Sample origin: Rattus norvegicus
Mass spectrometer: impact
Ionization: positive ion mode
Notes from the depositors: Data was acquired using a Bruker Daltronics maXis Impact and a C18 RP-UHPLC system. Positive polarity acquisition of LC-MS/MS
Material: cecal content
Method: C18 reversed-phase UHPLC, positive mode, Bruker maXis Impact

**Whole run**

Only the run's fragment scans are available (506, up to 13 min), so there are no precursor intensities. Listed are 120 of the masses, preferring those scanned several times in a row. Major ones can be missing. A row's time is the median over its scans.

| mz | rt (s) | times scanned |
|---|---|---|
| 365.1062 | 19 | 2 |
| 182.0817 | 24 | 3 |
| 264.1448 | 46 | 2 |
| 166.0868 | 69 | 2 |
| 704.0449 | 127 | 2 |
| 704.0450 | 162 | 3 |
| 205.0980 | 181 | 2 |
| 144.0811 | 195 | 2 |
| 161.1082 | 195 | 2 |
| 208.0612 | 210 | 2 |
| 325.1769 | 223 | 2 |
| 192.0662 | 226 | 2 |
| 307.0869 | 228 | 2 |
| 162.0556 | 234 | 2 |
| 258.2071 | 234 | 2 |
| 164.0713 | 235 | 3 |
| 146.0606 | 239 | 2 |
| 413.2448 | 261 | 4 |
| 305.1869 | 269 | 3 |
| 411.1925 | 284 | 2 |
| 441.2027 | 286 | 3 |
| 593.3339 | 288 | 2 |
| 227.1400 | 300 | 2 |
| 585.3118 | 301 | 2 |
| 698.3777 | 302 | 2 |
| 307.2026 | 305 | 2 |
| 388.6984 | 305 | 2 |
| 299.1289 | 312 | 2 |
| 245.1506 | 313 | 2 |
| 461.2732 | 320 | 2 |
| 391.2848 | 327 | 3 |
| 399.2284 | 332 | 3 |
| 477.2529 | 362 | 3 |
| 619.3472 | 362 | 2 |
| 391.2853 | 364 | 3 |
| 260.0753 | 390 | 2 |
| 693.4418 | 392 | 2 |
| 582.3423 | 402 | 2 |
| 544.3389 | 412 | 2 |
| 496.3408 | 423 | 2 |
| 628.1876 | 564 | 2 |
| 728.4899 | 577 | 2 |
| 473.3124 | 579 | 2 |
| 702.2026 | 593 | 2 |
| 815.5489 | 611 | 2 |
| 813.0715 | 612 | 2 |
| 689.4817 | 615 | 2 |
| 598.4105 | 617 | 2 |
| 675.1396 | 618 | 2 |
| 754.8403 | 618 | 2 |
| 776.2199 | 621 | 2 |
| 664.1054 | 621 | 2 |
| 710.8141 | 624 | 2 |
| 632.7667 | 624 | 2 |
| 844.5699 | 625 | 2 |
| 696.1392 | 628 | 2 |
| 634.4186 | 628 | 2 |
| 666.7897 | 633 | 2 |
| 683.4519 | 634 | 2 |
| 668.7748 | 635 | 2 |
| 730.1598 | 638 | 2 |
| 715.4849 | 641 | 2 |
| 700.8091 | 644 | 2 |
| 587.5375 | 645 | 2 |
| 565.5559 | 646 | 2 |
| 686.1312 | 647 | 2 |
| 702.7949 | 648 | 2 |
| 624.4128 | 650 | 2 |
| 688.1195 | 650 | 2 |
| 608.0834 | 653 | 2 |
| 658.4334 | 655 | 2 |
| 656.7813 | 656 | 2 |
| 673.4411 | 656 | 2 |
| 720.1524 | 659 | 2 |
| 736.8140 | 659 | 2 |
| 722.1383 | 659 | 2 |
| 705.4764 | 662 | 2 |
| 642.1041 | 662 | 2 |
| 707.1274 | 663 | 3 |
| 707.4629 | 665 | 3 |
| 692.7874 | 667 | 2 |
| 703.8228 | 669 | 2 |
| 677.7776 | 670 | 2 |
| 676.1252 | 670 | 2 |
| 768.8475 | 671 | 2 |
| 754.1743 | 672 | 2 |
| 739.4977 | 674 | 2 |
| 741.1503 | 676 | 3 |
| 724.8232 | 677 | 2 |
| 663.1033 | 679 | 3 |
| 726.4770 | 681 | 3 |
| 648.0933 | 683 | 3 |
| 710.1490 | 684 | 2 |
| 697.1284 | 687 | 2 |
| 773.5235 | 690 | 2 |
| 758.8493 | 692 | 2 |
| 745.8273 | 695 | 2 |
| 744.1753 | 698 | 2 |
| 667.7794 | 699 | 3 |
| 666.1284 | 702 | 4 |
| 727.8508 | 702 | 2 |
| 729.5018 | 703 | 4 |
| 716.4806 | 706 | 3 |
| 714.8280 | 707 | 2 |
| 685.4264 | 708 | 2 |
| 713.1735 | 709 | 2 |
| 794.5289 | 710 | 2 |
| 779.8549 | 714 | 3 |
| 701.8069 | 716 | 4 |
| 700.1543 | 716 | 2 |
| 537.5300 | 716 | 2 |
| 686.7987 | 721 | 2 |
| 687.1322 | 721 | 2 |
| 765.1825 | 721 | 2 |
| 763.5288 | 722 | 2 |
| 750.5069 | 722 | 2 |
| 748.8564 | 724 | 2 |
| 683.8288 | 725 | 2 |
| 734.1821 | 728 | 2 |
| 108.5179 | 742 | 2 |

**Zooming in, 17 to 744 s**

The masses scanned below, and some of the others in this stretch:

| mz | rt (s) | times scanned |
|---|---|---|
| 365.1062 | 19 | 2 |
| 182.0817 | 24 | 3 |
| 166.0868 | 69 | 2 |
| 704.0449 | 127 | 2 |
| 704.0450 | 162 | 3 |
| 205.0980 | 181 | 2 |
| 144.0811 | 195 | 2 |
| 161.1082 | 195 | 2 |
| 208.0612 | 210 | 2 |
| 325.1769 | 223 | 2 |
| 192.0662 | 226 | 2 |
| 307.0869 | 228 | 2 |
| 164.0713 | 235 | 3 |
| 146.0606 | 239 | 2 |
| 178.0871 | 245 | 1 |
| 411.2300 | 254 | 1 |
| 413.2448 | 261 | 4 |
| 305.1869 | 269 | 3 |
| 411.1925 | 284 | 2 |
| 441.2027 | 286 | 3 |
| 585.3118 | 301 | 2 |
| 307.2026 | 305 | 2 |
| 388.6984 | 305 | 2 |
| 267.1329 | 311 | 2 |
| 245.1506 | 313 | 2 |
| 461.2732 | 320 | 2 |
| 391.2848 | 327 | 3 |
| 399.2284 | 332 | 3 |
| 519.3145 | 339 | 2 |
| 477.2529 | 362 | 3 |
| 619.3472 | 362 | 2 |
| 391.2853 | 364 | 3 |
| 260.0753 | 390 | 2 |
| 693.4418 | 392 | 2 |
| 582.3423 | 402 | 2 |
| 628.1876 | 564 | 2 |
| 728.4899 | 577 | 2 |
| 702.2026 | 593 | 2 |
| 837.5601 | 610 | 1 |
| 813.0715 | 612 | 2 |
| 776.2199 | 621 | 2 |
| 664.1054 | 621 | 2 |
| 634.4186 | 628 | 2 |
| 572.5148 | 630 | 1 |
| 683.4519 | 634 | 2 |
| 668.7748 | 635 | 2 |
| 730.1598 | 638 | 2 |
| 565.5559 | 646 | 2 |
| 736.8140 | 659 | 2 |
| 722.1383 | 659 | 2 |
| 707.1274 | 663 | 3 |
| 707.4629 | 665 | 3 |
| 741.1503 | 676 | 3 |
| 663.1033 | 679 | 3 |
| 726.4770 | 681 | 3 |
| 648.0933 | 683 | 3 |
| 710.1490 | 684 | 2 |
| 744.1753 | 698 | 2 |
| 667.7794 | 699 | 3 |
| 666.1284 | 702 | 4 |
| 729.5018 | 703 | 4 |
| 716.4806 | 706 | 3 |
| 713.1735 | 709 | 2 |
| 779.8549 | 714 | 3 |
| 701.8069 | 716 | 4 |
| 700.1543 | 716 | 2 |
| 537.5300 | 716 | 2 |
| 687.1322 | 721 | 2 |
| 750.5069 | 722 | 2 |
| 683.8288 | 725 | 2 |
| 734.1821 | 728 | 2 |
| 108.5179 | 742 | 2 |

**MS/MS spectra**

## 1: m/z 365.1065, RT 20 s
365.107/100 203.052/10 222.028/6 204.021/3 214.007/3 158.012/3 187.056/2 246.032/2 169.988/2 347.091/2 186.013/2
Tentative composition C12H22NaO11+. This scan alone may not settle the call.

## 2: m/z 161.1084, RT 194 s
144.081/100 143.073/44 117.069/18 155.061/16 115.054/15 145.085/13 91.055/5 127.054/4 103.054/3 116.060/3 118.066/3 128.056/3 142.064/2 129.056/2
Likely Tryptamine, NCCc1c[nH]c2ccccc12 (C10H12N2, [M+H]+). (p = 0.83).
Structure candidates for C10H12N2 [M+H]+, most likely first: Tryptamine, NCCc1c[nH]c2ccccc12, p=83% | other, p=17%
Fragment ions: 91.055 C7H7+ (loss of C3H6N2) | 115.054 C9H7+ (loss of CH6N2) | 143.073 C10H9N+• | 144.081 C10H10N+ (loss of NH3)

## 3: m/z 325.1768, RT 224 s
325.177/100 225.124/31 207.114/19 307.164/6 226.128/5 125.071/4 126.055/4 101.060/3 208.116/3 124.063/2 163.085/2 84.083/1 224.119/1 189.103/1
Tentative composition C16H25N2O5+. This scan alone may not settle the call. (p = 0.71).
Fragment ions: 101.060 C5H9O2+ | 125.071 C6H9N2O+ | 126.055 C6H8NO2+ | 207.114 C11H15N2O2+ | 225.124 C11H17N2O3+ | 307.164 C16H23N2O4+ (loss of H2O) | 325.177 C16H25N2O5+ (precursor)

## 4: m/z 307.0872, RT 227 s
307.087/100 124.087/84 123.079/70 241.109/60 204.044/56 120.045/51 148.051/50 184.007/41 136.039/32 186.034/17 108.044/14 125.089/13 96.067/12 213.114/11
Likely Cc1cc(C)nc(NS(=O)(=O)c2ccc(NC=O)cc2)n1 (C13H14N4O3S, [M+H]+). (p = 0.72).
Structure candidates for C13H14N4O3S [M+H]+, most likely first: Cc1cc(C)nc(NS(=O)(=O)c2ccc(NC=O)cc2)n1, p=72% | other, p=28%
Fragment ions: 108.044 C6H6NO+ | 120.045 C7H6NO+ (*c1ccc(NC=O)cc1) | 123.079 C6H9N3+• | 124.087 C6H10N3+ (*Nc1nc(C)cc(C)n1) | 136.039 C7H6NO2+ | 148.051 C7H6N3O+ | 184.007 C7H6NO3S+ (*S(=O)(=O)c1ccc(NC=O)cc1) | 186.034 C6H8N3O2S+ (*S(=O)(=O)Nc1nc(C)cc(C)n1) | 204.044 C6H10N3O3S+ | 213.114 C12H13N4+ (loss of CH2O3S) | 241.109 C13H13N4O+ (loss of H2O2S) | 307.087 C13H15N4O3S+ (precursor)

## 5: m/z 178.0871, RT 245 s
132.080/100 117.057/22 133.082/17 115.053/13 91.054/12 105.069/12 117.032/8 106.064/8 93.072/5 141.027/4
Tentative formulas, best first: C10H12NO2+ 0.94. If right, neutral C10H11NO2, [M+H]+. If C10H12NO2+: peaks explained: 132.080 C9H10N+, 91.054 C7H7+. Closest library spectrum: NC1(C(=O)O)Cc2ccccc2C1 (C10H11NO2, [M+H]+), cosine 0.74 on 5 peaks; too weak to name it.

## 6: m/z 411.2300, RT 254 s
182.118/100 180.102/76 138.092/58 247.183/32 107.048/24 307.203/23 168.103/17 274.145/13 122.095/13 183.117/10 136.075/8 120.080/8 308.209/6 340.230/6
Fragments with one fitting formula: 120.080 C8H10N+. No formula scored well. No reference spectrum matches.

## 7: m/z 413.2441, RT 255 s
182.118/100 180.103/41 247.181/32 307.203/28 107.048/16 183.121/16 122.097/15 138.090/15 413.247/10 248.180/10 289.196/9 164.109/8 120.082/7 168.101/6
Tentative composition C24H33N2O4+. (p = 0.79).
Fragment ions: 120.082 C8H10N+ | 122.097 C8H12N+ | 180.103 C10H14NO2+ | 182.118 C10H16NO2+ | 247.181 C15H23N2O+ | 289.196 C22H25+ | 307.203 C17H27N2O3+ | 413.247 C24H33N2O4+ (precursor)

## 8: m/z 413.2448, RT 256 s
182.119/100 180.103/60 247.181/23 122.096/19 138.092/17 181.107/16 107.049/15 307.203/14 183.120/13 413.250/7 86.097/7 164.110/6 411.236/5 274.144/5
Tentative composition C24H33N2O4+. This scan alone may not settle the call. (p = 0.77).
Fragment ions: 86.097 C5H12N+ | 107.049 C7H7O+ | 122.096 C8H12N+ | 138.092 C8H12NO+ | 180.103 C10H14NO2+ | 182.119 C10H16NO2+ | 247.181 C15H23N2O+ | 274.144 C16H20NO3+ | 307.203 C17H27N2O3+

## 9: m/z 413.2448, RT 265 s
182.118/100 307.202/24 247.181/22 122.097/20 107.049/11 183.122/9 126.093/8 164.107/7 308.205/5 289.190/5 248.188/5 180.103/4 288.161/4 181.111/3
Tentative composition C24H33N2O4+. (p = 0.79).
Fragment ions: 107.049 C7H7O+ | 122.097 C8H12N+ | 126.093 C7H12NO+ | 164.107 C10H14NO+ | 180.103 C10H14NO2+ | 182.118 C10H16NO2+ | 247.181 C15H23N2O+ | 248.188 C12H26NO4+ | 289.190 C17H25N2O2+ | 307.202 C17H27N2O3+

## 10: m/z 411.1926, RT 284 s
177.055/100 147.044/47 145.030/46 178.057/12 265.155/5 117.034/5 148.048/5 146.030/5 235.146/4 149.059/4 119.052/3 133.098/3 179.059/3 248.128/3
Likely COc1cc(C=CC(=O)NCCCCNC(=O)C=Cc2ccc(O)cc2)ccc1O (C23H26N2O5, [M+H]+). (p = 0.72).
Structure candidates for C23H26N2O5 [M+H]+, most likely first: COc1cc(C=CC(=O)NCCCCNC(=O)C=Cc2ccc(O)cc2)ccc1O, p=72% | Coumaroyl feruloylputrescine, COc1cc(C=CC(=O)N(CCCCN)C(=O)C=Cc2ccc(O)cc2)ccc1O, p=4% | other, p=24%
Fragment ions: 117.034 C8H5O+ | 147.044 C9H7O2+ coumaroyl acylium | 177.055 C10H9O3+ feruloyl acylium | 235.146 C13H19N2O2+ (*NCCCCNC(=O)C=Cc1ccc(O)cc1) | 265.155 C14H21N2O3+

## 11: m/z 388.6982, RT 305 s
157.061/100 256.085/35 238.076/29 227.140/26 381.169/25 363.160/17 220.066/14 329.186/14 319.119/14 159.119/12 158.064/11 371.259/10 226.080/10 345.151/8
No formula scored well. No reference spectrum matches.

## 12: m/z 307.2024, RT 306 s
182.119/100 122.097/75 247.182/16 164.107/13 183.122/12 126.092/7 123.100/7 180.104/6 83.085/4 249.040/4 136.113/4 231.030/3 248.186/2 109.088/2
Tentative composition C17H27N2O3+. (p = 0.51).
Fragment ions: 83.085 C6H11+ | 122.097 C8H12N+ | 126.092 C7H12NO+ | 164.107 C10H14NO+ | 182.119 C10H16NO2+ | 247.182 C15H23N2O+ (loss of C2H4O2)

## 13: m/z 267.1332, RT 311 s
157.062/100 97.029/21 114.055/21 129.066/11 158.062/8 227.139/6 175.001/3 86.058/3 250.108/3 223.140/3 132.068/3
Ion C11H20N2NaO4+, likely [M+Na]+ of C11H20N2O4; structure open. This ion alone may not settle the call. (p = 0.90).
Fragment ions: 97.029 C5H5O2+ | 114.055 C5H8NO2+ | 129.066 C5H9N2O2+ | 227.139 C11H19N2O3+ (loss of HNaO)

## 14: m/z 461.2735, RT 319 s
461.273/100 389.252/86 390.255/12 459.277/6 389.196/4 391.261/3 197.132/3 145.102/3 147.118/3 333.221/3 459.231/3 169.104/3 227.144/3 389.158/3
Ion C21H42NaO9+, likely [M+Na]+ of C21H42O9; structure open. (p = 0.75).
Structure candidates for C21H42O9 [M+Na]+, most likely first: CC(O)COC(C)COC(C)COC(C)COC(C)COC(C)COCCC(=O)O, p=24% | CC(O)COC(C)COC(C)COC(C)COC(C)COC(C)COC(C)C(=O)O (in silico), p=11% | other, p=65%

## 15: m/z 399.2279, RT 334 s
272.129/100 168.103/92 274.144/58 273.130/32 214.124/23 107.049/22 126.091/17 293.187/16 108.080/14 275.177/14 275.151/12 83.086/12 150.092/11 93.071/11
Ion C23H31N2O4+, likely [M+H]+ of C23H30N2O4; structure open. This scan alone may not settle the call. (p = 0.89).
Fragment ions: 83.086 C6H11+ | 107.049 C7H7O+ | 108.080 C7H10N+ | 126.091 C7H12NO+ | 150.092 C9H12NO+ | 168.103 C9H14NO2+ | 214.124 C14H16NO+ | 272.129 C16H18NO3+ | 274.144 C16H20NO3+ | 275.151 C16H21NO3+• | 275.177 C16H23N2O2+ | 293.187 C16H25N2O3+

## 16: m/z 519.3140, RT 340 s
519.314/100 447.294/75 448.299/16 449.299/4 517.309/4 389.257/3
Ion C24H48NaO10+, likely [M+Na]+ of C24H48O10; structure open. (p = 0.85).
Structure candidates for C24H48O10 [M+Na]+, most likely first: CC(O)COC(C)COC(C)COC(C)COC(C)COC(C)COC(C)COCCC(=O)O, p=22% | CC(O)COC(C)COC(C)COC(C)COC(C)COC(C)COC(C)COC(C)C(=O)O (in silico), p=4% | CCCCCCCOCCOCCOCCOCCOCCOCCOCCOCCC(=O)O, p=3% | CC(CO)OCC(C)OCC(C)OCC(C)OCC(C)OCC(C)OCC(C)OCCC(=O)O (in silico), p=3% | other, p=68%
Fragment ions: 389.257 C20H37O7+

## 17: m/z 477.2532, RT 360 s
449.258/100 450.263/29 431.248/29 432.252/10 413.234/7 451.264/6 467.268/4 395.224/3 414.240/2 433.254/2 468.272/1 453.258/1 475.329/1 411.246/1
Mass differences fit CO to 449.258, CH2O2 to 431.248. Tentative formulas, best first: C25H38N2O5P+ 0.10. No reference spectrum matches.

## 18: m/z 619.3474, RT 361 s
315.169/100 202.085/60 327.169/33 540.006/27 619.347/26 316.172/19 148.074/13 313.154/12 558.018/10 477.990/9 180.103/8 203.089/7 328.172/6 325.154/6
Likely Stercobilinogen, CCC1C(=O)NC(Cc2[nH]c(Cc3[nH]c(CC4NC(=O)C(C)C4CC)c(C)c3CCC(=O)O)c(CCC(=O)O)c2C)C1C (C33H48N4O6, [M+Na]+). (p = 0.71).
Structure candidates for C33H48N4O6 [M+Na]+, most likely first: Stercobilinogen, CCC1C(=O)NC(Cc2[nH]c(Cc3[nH]c(CC4NC(=O)C(C)C4CC)c(C)c3CCC(=O)O)c(CCC(=O)O)c2C)C1C, p=71% | other, p=29%
Fragment ions: 148.074 C7H11NNaO+ | 180.103 C10H14NO2+ | 202.085 C10H13NNaO2+ | 619.347 C33H48N4NaO6+ (precursor)

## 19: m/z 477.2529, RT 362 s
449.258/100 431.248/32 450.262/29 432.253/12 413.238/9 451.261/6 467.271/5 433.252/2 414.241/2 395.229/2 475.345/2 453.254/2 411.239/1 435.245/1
Mass differences fit CO to 449.258, CH2O2 to 431.248. Tentative formulas, best first: C25H38N2O5P+ 0.14. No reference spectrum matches.

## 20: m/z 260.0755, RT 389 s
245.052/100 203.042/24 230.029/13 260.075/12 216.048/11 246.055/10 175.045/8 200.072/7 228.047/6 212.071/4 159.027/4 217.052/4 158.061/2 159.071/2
Ion C14H14NO2S+, likely [M+H]+ of C14H13NO2S; structure open. (p = 0.88).
Fragment ions: 200.072 C12H10NO2+ (loss of C2H4S) | 203.042 C11H9NOS+• | 212.071 C13H10NO2+ (loss of CH4S) | 216.048 C12H10NOS+ (loss of C2H4O) | 230.029 C12H8NO2S+ (loss of C2H6) | 245.052 C13H11NO2S+• | 260.075 C14H14NO2S+ (precursor)

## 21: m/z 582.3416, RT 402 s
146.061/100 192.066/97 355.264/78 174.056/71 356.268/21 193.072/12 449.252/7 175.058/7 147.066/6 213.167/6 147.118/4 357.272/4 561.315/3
Tentative formulas, best first: C32H49NNaO7+ 0.16. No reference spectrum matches.

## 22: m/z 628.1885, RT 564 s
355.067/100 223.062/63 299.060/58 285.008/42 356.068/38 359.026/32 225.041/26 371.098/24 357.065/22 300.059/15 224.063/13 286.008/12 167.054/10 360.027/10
Reads as siloxane background ion. (p = 0.95)

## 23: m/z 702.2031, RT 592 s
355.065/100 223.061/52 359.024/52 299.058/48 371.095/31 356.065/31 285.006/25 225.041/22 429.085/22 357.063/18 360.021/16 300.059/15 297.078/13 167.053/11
Reads as siloxane background ion. (p = 0.95)

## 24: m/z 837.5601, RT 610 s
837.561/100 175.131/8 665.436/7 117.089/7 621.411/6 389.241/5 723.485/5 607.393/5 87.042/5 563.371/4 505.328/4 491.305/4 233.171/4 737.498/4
No formula scored well. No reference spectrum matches.

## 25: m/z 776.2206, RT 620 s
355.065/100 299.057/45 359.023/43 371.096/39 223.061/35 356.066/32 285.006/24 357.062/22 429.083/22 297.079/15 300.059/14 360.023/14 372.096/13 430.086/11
Reads as siloxane background ion. (p = 0.95)

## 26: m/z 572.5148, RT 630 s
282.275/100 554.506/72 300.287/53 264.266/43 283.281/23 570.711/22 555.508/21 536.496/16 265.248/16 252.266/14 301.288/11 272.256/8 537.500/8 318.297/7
Mass differences fit H2O to 554.506, 2 H2O to 536.496. No formula scored well. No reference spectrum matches.

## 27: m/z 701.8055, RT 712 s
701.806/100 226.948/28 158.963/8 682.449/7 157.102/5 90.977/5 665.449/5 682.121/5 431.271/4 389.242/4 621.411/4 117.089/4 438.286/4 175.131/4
Fragments with one fitting formula: 157.102 C12H13+. No formula scored well. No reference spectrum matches.

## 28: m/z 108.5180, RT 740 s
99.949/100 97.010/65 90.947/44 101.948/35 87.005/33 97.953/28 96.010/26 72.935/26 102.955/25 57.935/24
Reads as inorganic or metal-containing ion. This scan alone may not settle the call. (p = 0.74)

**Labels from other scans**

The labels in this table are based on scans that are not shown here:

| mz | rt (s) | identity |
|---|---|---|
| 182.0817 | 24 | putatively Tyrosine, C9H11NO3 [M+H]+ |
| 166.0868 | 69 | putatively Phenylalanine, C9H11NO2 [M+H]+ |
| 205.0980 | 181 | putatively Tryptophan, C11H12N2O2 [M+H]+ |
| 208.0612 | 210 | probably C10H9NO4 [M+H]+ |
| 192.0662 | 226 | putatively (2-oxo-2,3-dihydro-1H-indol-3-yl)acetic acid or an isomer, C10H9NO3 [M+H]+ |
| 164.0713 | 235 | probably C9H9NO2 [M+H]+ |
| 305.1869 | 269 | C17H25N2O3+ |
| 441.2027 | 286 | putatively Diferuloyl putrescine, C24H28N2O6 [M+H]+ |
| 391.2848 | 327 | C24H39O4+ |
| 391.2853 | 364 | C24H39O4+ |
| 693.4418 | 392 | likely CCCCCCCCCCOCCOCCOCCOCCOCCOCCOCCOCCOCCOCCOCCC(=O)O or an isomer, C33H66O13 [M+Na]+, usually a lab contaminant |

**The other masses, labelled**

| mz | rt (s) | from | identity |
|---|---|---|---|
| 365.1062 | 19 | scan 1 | tentatively C12H22NaO11+ |
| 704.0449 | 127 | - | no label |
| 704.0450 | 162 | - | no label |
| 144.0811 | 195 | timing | probably [M+H-NH3]+ of the molecule that gives 161.1082 (likely Tryptamine) |
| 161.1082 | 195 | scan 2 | likely Tryptamine, C10H12N2 [M+H]+ |
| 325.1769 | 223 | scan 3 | tentatively C16H25N2O5+ |
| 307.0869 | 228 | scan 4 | likely Cc1cc(C)nc(NS(=O)(=O)c2ccc(NC=O)cc2)n1, C13H14N4O3S [M+H]+ |
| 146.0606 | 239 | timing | probably [M+H-H2O]+ of the molecule that gives 164.0713 (C9H9NO2) |
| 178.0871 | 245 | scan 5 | no label |
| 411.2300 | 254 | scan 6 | no label |
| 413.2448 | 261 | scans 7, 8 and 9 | tentatively C24H33N2O4+ |
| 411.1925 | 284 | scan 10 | likely COc1cc(C=CC(=O)NCCCCNC(=O)C=Cc2ccc(O)cc2)ccc1O, C23H26N2O5 [M+H]+ |
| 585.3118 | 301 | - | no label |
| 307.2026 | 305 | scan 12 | tentatively C17H27N2O3+ |
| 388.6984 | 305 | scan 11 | no label |
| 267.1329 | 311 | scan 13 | probably C11H20N2O4 [M+Na]+ |
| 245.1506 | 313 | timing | probably [M+H]+ of the molecule that gives 267.1329 (C11H20N2O4) |
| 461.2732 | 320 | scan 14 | probably C21H42O9 [M+Na]+ |
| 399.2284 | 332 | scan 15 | probably C23H30N2O4 [M+H]+ |
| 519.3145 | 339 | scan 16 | probably C24H48O10 [M+Na]+ |
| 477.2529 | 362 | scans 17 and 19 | no label |
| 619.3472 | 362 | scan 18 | likely Stercobilinogen, C33H48N4O6 [M+Na]+ |
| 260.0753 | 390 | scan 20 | probably C14H13NO2S [M+H]+ |
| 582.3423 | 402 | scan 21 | no label |
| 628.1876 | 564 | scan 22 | probably a siloxane background ion |
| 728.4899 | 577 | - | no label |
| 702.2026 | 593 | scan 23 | probably a siloxane background ion |
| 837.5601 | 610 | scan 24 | no label |
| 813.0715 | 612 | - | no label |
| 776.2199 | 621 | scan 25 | probably a siloxane background ion |
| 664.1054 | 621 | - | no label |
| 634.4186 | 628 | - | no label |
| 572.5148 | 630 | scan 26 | no label |
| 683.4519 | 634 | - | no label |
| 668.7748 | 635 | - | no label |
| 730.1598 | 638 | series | likely an ethoxylated polymer, one of a series 44.026 Da apart in neutral mass |
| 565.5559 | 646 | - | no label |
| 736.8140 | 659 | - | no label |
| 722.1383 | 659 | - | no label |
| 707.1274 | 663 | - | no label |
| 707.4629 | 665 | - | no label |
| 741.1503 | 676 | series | likely an ethoxylated polymer, one of a series 44.026 Da apart in neutral mass |
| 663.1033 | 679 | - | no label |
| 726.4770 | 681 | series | likely an ethoxylated polymer, one of a series 44.026 Da apart in neutral mass |
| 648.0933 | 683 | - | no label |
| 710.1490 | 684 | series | likely an ethoxylated polymer, one of a series 44.026 Da apart in neutral mass |
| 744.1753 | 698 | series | likely an ethoxylated polymer, one of a series 44.026 Da apart in neutral mass |
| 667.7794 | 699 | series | likely an ethoxylated polymer, one of a series 44.026 Da apart in neutral mass |
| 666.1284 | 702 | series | likely an ethoxylated polymer, one of a series 44.026 Da apart in neutral mass |
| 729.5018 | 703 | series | likely an ethoxylated polymer, one of a series 44.026 Da apart in neutral mass |
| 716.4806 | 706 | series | likely an ethoxylated polymer, one of a series 44.026 Da apart in neutral mass |
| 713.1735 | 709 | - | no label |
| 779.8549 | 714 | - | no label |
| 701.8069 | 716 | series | likely an ethoxylated polymer, one of a series 44.026 Da apart in neutral mass |
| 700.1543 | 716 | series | likely an ethoxylated polymer, one of a series 44.026 Da apart in neutral mass |
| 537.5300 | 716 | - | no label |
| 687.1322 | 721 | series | likely an ethoxylated polymer, one of a series 44.026 Da apart in neutral mass |
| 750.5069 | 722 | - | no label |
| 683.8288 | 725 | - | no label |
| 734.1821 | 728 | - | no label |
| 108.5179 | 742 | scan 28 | probably an inorganic or metal-containing ion |

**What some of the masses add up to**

- At 195 s, 2 masses probably come from one molecule, likely Tryptamine (C10H12N2): 161.1082 [M+H]+ and 144.0811 [M+H-NH3]+.
- At 235 s, 2 masses probably come from one molecule, C9H9NO2: 164.0713 [M+H]+ and 146.0606 [M+H-H2O]+.
- At 311 s, 2 masses probably come from one molecule, C11H20N2O4: 267.1329 [M+Na]+ and 245.1506 [M+H]+.